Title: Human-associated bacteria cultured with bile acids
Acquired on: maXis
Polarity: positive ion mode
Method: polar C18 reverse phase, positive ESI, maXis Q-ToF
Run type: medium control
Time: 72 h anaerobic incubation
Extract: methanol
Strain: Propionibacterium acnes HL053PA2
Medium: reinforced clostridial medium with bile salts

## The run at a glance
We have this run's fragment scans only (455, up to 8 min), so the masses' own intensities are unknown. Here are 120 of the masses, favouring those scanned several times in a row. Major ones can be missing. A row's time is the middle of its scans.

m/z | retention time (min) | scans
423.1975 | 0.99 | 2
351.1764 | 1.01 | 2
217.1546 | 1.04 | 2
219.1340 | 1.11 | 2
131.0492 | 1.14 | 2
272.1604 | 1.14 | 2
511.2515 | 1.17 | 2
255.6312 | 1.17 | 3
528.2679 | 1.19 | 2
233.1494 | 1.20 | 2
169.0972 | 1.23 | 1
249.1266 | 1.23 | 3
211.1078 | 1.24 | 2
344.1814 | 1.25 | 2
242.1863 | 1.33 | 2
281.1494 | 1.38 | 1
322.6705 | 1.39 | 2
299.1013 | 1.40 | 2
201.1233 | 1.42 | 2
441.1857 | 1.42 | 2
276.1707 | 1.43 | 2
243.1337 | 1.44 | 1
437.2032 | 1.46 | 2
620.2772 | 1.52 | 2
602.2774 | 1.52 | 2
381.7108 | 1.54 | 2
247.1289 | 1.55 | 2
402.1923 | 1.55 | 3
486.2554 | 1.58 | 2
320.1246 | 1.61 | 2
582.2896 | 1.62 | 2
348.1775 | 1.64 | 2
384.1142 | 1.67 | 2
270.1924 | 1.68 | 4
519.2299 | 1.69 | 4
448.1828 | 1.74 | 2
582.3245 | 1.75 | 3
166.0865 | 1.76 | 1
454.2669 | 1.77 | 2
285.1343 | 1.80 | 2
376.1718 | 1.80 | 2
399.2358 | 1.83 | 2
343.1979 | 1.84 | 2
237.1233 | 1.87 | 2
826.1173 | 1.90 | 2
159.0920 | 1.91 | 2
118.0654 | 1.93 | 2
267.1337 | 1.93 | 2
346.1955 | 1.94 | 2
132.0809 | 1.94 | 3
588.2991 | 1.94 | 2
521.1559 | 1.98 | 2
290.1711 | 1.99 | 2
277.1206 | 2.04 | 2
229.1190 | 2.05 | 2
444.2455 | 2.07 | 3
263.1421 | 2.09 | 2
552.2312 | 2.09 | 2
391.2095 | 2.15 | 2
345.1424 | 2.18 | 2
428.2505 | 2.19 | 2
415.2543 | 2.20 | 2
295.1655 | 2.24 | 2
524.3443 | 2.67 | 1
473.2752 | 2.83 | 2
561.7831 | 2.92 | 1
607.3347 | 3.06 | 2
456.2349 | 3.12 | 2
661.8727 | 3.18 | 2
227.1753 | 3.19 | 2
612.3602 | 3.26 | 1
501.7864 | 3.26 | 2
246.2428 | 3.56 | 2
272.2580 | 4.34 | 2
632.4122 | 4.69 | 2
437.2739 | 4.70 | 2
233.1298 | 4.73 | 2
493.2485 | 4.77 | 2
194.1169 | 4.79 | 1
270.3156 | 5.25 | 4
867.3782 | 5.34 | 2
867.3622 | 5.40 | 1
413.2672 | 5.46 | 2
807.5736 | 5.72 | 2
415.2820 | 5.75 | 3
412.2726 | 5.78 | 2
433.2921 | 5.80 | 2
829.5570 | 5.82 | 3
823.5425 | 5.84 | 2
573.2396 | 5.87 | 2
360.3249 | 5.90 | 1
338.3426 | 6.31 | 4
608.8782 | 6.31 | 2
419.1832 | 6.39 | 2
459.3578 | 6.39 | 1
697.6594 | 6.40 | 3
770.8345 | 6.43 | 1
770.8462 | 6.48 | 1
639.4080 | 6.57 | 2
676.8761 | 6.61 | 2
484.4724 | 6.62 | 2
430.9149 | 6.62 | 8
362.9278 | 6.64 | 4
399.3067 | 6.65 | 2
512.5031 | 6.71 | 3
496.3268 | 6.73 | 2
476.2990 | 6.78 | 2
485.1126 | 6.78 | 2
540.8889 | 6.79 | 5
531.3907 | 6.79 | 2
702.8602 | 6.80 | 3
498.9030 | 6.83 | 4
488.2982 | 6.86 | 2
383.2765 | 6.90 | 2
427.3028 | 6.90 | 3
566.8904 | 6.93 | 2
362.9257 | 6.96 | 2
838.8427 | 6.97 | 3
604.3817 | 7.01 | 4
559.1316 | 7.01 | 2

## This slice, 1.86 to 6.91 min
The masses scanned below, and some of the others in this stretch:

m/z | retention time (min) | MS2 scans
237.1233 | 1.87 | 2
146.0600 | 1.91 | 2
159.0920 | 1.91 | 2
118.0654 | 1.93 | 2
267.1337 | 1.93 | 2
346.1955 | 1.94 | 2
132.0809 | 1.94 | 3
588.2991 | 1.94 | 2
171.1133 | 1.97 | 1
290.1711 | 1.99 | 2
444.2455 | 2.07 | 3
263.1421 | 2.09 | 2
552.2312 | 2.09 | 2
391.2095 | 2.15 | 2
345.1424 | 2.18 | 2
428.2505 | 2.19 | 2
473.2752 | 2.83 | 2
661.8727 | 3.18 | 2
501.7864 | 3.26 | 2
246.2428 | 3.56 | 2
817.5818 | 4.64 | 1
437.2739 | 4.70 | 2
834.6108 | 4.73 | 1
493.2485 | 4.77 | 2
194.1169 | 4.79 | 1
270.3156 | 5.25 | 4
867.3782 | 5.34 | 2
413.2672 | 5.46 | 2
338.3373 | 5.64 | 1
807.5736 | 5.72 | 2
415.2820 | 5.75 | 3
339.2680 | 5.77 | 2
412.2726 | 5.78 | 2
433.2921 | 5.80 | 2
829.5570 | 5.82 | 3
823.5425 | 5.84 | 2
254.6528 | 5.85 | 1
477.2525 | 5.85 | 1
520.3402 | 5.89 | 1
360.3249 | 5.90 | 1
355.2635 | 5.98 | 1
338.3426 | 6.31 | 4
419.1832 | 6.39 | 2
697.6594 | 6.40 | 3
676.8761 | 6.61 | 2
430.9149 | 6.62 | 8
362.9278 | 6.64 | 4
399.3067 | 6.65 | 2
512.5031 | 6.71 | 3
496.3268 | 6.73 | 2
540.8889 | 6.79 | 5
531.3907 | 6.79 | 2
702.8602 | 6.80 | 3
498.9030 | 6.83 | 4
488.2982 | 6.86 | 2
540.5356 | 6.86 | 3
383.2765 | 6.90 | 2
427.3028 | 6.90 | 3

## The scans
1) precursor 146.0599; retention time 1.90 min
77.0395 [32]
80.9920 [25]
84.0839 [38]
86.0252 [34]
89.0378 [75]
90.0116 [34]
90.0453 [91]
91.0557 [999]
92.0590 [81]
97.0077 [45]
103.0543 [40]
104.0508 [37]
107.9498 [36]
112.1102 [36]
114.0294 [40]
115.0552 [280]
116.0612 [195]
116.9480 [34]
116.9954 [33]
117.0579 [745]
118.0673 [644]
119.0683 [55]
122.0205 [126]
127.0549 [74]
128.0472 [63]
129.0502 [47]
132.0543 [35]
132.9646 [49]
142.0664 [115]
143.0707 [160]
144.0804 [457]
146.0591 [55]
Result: Composition C9H8NO+; not identified further. This scan alone may not settle the call.

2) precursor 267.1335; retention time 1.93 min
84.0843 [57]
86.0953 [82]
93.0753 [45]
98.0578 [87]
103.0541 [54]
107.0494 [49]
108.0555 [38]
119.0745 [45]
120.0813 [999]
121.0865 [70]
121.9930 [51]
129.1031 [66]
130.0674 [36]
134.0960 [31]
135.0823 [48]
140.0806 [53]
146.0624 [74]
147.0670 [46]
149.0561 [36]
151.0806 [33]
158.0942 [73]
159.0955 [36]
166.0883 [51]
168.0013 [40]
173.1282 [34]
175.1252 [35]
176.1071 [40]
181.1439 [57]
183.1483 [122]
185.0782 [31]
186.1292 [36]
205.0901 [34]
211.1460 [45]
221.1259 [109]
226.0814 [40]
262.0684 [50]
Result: C13H19N2O4+; most likely C13H18N2O4 as [M+H]+. No structure assigned. Estimated probability 0.79. Class: Carboxylic acids and derivatives.
Peak formulas, by exact mass:
183.1483 = C10H19N2O+ (C3O3 lost)
176.1071 = C11H14NO+ (C2H5NO3 lost)
129.1031 = C6H13N2O+ (C7H6O3 lost)
120.0813 = C8H10N+ (C5H9NO4 lost)
107.0494 = C7H7O+ (C6H12N2O3 lost)
103.0541 = C8H7+ (C5H12N2O4 lost)

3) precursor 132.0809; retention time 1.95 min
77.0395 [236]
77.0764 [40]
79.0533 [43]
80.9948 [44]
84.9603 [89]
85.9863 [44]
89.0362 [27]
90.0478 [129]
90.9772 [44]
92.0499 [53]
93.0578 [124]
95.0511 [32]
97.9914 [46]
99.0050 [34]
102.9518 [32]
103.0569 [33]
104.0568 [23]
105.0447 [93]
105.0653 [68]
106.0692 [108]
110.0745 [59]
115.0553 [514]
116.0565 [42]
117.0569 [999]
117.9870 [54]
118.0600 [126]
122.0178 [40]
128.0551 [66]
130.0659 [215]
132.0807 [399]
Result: Composition C9H10N+; not identified further. This scan alone may not settle the call. Estimated probability 0.97.
Peak formulas, by exact mass:
132.0807 = C9H10N+ precursor
117.0569 = C8H7N+•
93.0578 = C6H7N+•
92.0499 = C6H6N+ (C3H4 lost)
79.0533 = C6H7+ (C3H3N lost)
77.0395 = C6H5+ (C3H5N lost)

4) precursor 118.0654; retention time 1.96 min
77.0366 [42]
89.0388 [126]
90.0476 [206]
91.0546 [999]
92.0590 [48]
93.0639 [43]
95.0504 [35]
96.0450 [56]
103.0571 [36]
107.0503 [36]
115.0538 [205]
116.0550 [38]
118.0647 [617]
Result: Composition C8H8N+; not identified further. This scan alone may not settle the call. Estimated probability 0.98.
Peak formulas, by exact mass:
118.0647 = C8H8N+ precursor
91.0546 = C7H7+ (HCN lost)
89.0388 = C7H5+ (CH3N lost)

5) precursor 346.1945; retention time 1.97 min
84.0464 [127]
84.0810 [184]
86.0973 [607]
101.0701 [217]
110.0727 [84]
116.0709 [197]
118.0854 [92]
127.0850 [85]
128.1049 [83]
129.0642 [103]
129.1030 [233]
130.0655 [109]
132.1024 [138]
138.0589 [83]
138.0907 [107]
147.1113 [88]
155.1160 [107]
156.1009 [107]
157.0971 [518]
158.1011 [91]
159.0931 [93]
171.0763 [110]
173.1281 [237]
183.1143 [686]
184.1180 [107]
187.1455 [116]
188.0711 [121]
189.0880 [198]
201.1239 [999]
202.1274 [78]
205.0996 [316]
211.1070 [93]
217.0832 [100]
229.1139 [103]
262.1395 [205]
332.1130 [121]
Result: Low-mass fragments fit 132.1024 C6H14NO2+, 130.0655 C9H8N+, 129.1030 C6H13N2O+, 118.0854 C5H12NO2+, 116.0709 C5H10NO2+, 101.0701 C4H9N2O+, 86.0973 C5H12N+, 84.0810 C5H10N+. Possible markers: 86.0973 (leucine or isoleucine immonium), 84.0810 (lysine or pipecolate immonium). Formula: undetermined. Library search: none.

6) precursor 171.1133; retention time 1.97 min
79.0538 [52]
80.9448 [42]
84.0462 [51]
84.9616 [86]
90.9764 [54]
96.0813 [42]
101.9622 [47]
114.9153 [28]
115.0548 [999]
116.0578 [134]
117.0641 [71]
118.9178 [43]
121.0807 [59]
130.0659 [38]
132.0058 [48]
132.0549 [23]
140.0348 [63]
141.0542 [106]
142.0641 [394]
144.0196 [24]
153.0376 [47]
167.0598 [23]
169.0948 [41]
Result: Ion formula probably C8H15N2O2+. Much of the strong signal is not assigned to this ion.

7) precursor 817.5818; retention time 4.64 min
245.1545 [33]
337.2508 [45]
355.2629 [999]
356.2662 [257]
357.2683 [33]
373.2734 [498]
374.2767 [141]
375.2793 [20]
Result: Composition C48H81O10+; not identified further. Estimated probability 1.00.
Peak formulas, by exact mass:
373.2734 = C24H37O3+
355.2629 = C24H35O2+
337.2508 = C24H33O+

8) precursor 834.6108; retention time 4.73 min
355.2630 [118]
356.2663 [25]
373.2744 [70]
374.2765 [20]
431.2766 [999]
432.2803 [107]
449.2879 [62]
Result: Ion formula probably C48H84NO10+. Estimated probability 0.61.
Peak formulas, by exact mass:
449.2879 = C26H41O6+
431.2766 = C26H39O5+
373.2744 = C24H37O3+
355.2630 = C24H35O2+

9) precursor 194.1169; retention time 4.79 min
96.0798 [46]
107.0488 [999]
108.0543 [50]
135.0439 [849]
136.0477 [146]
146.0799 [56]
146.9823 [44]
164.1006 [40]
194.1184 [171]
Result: Composition C11H16NO2+; not identified further. Estimated probability 1.00.
Peak formulas, by exact mass:
194.1184 = C11H16NO2+ precursor
135.0439 = C8H7O2+ (C3H9N lost)
107.0488 = C7H7O+ (C4H9NO lost)
96.0798 = C6H10N+ (C5H6O2 lost)
Candidates, with the chance of each:
(4-carboxyphenyl)methyl-trimethylazanium, C[N+](C)(C)Cc1ccc(C(=O)O)cc1 as [M]+ (0.14)
2-phenyl-2-(trimethylazaniumyl)acetate, C[N+](C)(C)C(C(=O)[O-])c1ccccc1 as [M+H]+ (0.03)
C[N+](C)(C)CC(=O)c1ccc(O)cc1 as [M]+ (in silico) (0.03)
none of these (0.80)

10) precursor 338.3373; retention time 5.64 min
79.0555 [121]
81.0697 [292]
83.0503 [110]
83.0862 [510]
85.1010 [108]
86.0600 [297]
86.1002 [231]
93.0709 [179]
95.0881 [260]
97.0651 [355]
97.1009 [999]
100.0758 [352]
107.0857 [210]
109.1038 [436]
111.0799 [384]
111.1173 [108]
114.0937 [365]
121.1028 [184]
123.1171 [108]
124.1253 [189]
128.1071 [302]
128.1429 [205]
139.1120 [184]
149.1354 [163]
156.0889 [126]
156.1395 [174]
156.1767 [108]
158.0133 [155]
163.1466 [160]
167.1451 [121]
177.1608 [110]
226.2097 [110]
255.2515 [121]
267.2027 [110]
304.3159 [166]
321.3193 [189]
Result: Low-mass fragments fit 128.1429 C8H18N+, 123.1171 C9H15+, 111.1173 C8H15+, 107.0857 C8H11+, 100.0758 C5H10NO+, 97.1009 C7H13+, 97.0651 C6H9O+, 86.0600 C4H8NO+, 85.1010 C6H13+, 83.0862 C6H11+, 81.0697 C6H9+. Formula: undetermined. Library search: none.

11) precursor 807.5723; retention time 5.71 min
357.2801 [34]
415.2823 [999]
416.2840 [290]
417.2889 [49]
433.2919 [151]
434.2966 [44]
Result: Composition C48H80NaO8+; not identified further. Estimated probability 0.97. Class: Steroids and steroid derivatives.
Peak formulas, by exact mass:
433.2919 = C24H42NaO5+

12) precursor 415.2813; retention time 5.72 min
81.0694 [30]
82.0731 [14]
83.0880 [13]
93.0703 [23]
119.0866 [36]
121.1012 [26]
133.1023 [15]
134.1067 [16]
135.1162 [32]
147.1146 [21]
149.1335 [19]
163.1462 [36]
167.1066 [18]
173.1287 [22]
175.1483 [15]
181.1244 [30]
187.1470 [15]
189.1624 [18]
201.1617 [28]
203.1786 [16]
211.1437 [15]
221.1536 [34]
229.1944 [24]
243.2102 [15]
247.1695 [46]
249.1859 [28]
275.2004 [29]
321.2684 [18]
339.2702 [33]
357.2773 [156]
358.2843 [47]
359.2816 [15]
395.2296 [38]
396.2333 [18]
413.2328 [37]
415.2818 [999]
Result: Formula C24H40O4, ion [M+Na]+. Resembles Deoxycholic acid (CC(CCC(=O)O)C1CCC2C3CCC4CC(O)CCC4(C)C3CC(O)C12C) but not peak for peak; possibly an isomer. Could also be ChenoDeoxyCholic acid (CC(CCC(=O)O)C1CCC2C3C(O)CC4CC(O)CCC4(C)C3CCC12C).
Peak formulas, by exact mass:
415.2818 = C24H40NaO4+ precursor
339.2702 = C24H35O+
275.2004 = C18H27O2+ (C6H13NaO2 lost)
249.1859 = C16H25O2+ (C8H15NaO2 lost)
247.1695 = C16H23O2+ (C8H17NaO2 lost)
243.2102 = C18H27+ (C6H13NaO4 lost)
229.1944 = C17H25+ (C7H15NaO4 lost)
221.1536 = C14H21O2+ (C10H19NaO2 lost)
203.1786 = C15H23+
187.1470 = C14H19+
175.1483 = C13H19+
167.1066 = C10H15O2+
135.1162 = C10H15+
121.1012 = C9H13+

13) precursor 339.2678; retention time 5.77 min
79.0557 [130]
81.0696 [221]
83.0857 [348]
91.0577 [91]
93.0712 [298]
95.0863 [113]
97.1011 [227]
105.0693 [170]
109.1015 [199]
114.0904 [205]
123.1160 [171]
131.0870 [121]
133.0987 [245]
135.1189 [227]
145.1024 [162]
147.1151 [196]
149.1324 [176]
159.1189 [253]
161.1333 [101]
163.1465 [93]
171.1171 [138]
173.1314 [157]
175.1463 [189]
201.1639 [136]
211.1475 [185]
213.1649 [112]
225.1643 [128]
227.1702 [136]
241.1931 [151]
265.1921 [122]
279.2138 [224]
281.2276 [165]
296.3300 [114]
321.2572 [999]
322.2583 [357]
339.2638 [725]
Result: Neutral losses: H2O to 321.2572. Low-mass fragments fit 171.1171 C13H15+, 161.1333 C12H17+, 149.1324 C11H17+, 123.1160 C9H15+, 109.1015 C8H13+, 105.0693 C8H9+, 97.1011 C7H13+, 95.0863 C7H11+, 83.0857 C6H11+, 81.0696 C6H9+. Formula: undetermined. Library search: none.

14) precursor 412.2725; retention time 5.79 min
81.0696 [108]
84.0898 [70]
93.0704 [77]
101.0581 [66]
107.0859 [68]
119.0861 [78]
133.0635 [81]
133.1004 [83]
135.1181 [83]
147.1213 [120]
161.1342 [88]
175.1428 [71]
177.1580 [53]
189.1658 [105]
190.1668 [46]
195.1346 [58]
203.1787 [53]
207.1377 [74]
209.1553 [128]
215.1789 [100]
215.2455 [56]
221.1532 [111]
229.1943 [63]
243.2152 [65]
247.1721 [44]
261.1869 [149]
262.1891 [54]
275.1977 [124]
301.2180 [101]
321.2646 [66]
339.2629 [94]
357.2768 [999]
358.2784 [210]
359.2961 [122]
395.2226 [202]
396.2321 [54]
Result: Low-mass fragments fit 133.1004 C10H13+, 119.0861 C9H11+, 107.0859 C8H11+, 93.0704 C7H9+, 81.0696 C6H9+. Formula: undetermined. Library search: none.

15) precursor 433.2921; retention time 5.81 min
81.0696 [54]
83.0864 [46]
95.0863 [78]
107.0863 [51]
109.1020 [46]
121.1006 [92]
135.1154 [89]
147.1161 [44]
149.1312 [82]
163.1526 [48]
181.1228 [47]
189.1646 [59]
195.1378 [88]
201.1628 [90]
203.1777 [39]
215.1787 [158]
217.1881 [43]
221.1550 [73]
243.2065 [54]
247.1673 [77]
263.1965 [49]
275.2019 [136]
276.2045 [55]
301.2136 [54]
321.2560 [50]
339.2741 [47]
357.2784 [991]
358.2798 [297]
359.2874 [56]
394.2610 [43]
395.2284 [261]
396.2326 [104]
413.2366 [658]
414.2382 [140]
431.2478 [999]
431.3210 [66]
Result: Composition C24H42NaO5+; not identified further. Another ion of the same compound would help confirm this. Much of the strong signal is not assigned to this ion.

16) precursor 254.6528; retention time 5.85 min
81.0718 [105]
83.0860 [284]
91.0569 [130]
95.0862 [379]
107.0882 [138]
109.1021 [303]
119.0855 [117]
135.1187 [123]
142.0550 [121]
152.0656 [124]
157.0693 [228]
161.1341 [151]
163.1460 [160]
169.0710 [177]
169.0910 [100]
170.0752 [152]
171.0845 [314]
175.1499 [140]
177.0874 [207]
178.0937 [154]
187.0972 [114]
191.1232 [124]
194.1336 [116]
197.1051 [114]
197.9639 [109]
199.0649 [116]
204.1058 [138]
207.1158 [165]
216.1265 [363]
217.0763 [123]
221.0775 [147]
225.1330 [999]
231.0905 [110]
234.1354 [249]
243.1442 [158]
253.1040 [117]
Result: Formula: undetermined. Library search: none.

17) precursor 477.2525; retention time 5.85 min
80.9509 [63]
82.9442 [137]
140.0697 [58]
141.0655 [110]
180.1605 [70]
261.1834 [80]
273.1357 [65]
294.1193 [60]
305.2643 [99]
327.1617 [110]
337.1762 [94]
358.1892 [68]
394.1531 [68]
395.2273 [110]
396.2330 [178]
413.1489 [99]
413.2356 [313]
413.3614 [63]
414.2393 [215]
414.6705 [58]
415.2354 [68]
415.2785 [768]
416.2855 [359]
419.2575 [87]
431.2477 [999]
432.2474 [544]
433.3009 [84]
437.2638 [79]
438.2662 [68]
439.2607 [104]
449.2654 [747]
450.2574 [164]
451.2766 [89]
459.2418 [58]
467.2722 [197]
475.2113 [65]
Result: Neutral losses: CH2O2 to 431.2477, CH2O2 + H2O to 413.2356. Low-mass fragments fit 141.0655 C6H9N2O2+. Formula: undetermined. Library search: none.

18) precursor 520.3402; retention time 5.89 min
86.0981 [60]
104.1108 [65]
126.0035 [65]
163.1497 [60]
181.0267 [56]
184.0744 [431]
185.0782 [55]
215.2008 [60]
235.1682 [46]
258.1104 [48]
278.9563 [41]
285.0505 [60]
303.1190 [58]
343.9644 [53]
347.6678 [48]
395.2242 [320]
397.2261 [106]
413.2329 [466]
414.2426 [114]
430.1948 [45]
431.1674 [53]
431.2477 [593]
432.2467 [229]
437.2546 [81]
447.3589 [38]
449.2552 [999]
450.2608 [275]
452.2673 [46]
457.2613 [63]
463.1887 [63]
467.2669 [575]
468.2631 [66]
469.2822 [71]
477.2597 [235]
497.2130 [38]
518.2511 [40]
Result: Composition C26H51NO7P+; not identified further. This scan alone may not settle the call. Much of the strong signal is not assigned to this ion.

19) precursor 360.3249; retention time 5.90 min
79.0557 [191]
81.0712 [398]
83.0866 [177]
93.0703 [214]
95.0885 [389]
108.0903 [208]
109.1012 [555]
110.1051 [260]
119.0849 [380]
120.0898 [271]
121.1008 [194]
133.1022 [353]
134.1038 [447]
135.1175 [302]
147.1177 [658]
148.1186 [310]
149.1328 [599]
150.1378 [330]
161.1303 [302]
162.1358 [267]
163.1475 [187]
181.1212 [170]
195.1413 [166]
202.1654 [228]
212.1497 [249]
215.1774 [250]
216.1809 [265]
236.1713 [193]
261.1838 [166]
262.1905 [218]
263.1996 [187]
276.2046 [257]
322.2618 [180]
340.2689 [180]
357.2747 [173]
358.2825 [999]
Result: Ion formula probably C24H42NO+. This scan alone may not settle the call. Much of the strong signal is not assigned to this ion.

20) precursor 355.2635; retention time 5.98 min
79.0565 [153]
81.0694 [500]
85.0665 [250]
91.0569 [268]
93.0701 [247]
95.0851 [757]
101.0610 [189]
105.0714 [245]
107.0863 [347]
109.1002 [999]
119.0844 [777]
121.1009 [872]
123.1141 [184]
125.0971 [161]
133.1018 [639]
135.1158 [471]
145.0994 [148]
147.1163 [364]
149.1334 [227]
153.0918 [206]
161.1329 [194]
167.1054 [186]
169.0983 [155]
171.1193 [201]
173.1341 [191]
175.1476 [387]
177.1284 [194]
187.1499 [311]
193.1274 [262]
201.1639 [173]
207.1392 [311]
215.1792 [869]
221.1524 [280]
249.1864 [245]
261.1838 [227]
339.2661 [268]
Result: Composition C24H35O2+; not identified further. Estimated probability 0.94.
Peak formulas, by exact mass:
261.1838 = C17H25O2+ (C7H10 lost)
249.1864 = C16H25O2+ (C8H10 lost)
221.1524 = C14H21O2+ (C10H14 lost)
215.1792 = C16H23+ (C8H12O2 lost)
207.1392 = C13H19O2+ (C11H16 lost)
201.1639 = C15H21+ (C9H14O2 lost)
177.1284 = C12H17O+ (C12H18O lost)
175.1476 = C13H19+ (C11H16O2 lost)
161.1329 = C12H17+ (C12H18O2 lost)
153.0918 = C9H13O2+
149.1334 = C11H17+
147.1163 = C11H15+
133.1018 = C10H13+
121.1009 = C9H13+
109.1002 = C8H13+
107.0863 = C8H11+
95.0851 = C7H11+
93.0701 = C7H9+
81.0694 = C6H9+

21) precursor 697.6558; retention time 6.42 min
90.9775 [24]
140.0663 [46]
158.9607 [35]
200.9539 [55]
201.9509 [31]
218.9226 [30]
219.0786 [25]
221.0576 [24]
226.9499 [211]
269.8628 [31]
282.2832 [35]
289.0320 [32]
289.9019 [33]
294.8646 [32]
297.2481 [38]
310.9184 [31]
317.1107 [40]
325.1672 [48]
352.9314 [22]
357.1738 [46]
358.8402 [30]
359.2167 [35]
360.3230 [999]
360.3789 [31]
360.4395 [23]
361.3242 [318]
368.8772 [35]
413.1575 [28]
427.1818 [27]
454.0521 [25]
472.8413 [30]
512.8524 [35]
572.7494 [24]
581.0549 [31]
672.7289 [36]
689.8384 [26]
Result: Composition C44H86N2NaO2+; not identified further. Estimated probability 0.99.
Peak formulas, by exact mass:
360.3230 = C22H43NNaO+

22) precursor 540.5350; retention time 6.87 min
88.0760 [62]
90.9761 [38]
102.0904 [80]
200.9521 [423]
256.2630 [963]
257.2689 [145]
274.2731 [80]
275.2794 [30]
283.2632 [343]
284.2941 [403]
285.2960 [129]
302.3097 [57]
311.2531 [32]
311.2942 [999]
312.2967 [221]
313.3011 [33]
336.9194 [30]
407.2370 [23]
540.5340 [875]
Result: Composition C34H70NO3+; not identified further. Estimated probability 0.99.
Peak formulas, by exact mass:
540.5340 = C34H70NO3+ precursor
311.2942 = C20H39O2+
284.2941 = C18H38NO+
283.2632 = C18H35O2+
274.2731 = C16H36NO2+
256.2630 = C16H34NO+
102.0904 = C5H12NO+
88.0760 = C4H10NO+

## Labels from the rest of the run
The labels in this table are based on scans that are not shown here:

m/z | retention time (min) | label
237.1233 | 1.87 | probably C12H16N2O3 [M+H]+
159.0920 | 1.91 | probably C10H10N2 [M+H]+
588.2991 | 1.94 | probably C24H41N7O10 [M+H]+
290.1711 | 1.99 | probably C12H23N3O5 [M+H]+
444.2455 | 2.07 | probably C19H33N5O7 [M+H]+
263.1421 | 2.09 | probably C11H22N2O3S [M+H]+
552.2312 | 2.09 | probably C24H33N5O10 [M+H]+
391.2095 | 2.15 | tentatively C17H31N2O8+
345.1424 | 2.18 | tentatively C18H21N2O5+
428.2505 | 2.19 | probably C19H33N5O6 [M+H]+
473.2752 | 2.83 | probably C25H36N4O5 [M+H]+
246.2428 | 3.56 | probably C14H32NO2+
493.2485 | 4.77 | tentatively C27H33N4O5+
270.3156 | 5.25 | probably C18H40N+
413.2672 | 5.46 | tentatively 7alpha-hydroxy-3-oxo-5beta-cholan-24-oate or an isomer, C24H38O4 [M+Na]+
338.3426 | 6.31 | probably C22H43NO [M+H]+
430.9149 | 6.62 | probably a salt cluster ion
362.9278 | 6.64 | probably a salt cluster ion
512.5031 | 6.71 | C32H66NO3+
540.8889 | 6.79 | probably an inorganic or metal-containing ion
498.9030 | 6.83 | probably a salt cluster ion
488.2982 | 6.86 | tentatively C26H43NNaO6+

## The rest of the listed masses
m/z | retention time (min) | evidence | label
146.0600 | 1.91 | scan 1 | probably C9H8NO+
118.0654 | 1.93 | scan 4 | probably C8H8N+
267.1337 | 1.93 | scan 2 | probably C13H18N2O4 [M+H]+
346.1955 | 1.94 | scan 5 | unknown
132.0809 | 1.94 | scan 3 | probably C9H10N+
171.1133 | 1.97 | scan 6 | tentatively C8H15N2O2+ (the spectrum may be mixed)
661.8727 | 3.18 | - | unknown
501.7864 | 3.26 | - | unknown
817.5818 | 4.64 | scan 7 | C48H81O10+
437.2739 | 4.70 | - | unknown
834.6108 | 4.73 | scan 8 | tentatively C48H84NO10+
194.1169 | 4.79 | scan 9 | C11H16NO2+
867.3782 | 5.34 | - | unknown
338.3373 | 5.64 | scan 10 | unknown
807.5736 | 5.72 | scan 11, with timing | probably [2M+Na]+ of the molecule that gives 415.2820 (tentatively Deoxycholic acid or an isomer)
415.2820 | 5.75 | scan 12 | tentatively Deoxycholic acid or an isomer, C24H40O4 [M+Na]+
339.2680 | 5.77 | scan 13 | unknown
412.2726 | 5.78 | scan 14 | unknown
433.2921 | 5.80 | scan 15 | probably C24H42NaO5+ (the spectrum may be mixed)
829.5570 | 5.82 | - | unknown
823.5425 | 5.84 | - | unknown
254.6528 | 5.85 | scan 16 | unknown
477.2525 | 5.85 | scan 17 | unknown
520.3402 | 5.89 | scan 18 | probably C26H51NO7P+ (the spectrum may be mixed)
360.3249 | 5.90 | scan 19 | tentatively C24H42NO+ (the spectrum may be mixed)
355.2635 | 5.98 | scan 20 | C24H35O2+
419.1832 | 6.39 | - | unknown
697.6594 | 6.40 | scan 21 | C44H86N2NaO2+
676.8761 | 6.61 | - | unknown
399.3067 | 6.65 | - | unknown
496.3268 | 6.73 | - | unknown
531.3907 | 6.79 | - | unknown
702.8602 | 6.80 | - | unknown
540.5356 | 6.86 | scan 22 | C34H70NO3+
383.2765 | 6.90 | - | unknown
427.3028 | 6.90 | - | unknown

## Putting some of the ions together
- At 5.75 min, 2 masses probably come from one molecule, tentatively Deoxycholic acid or an isomer (C24H40O4): 415.2820 [M+Na]+ and 807.5736 [2M+Na]+.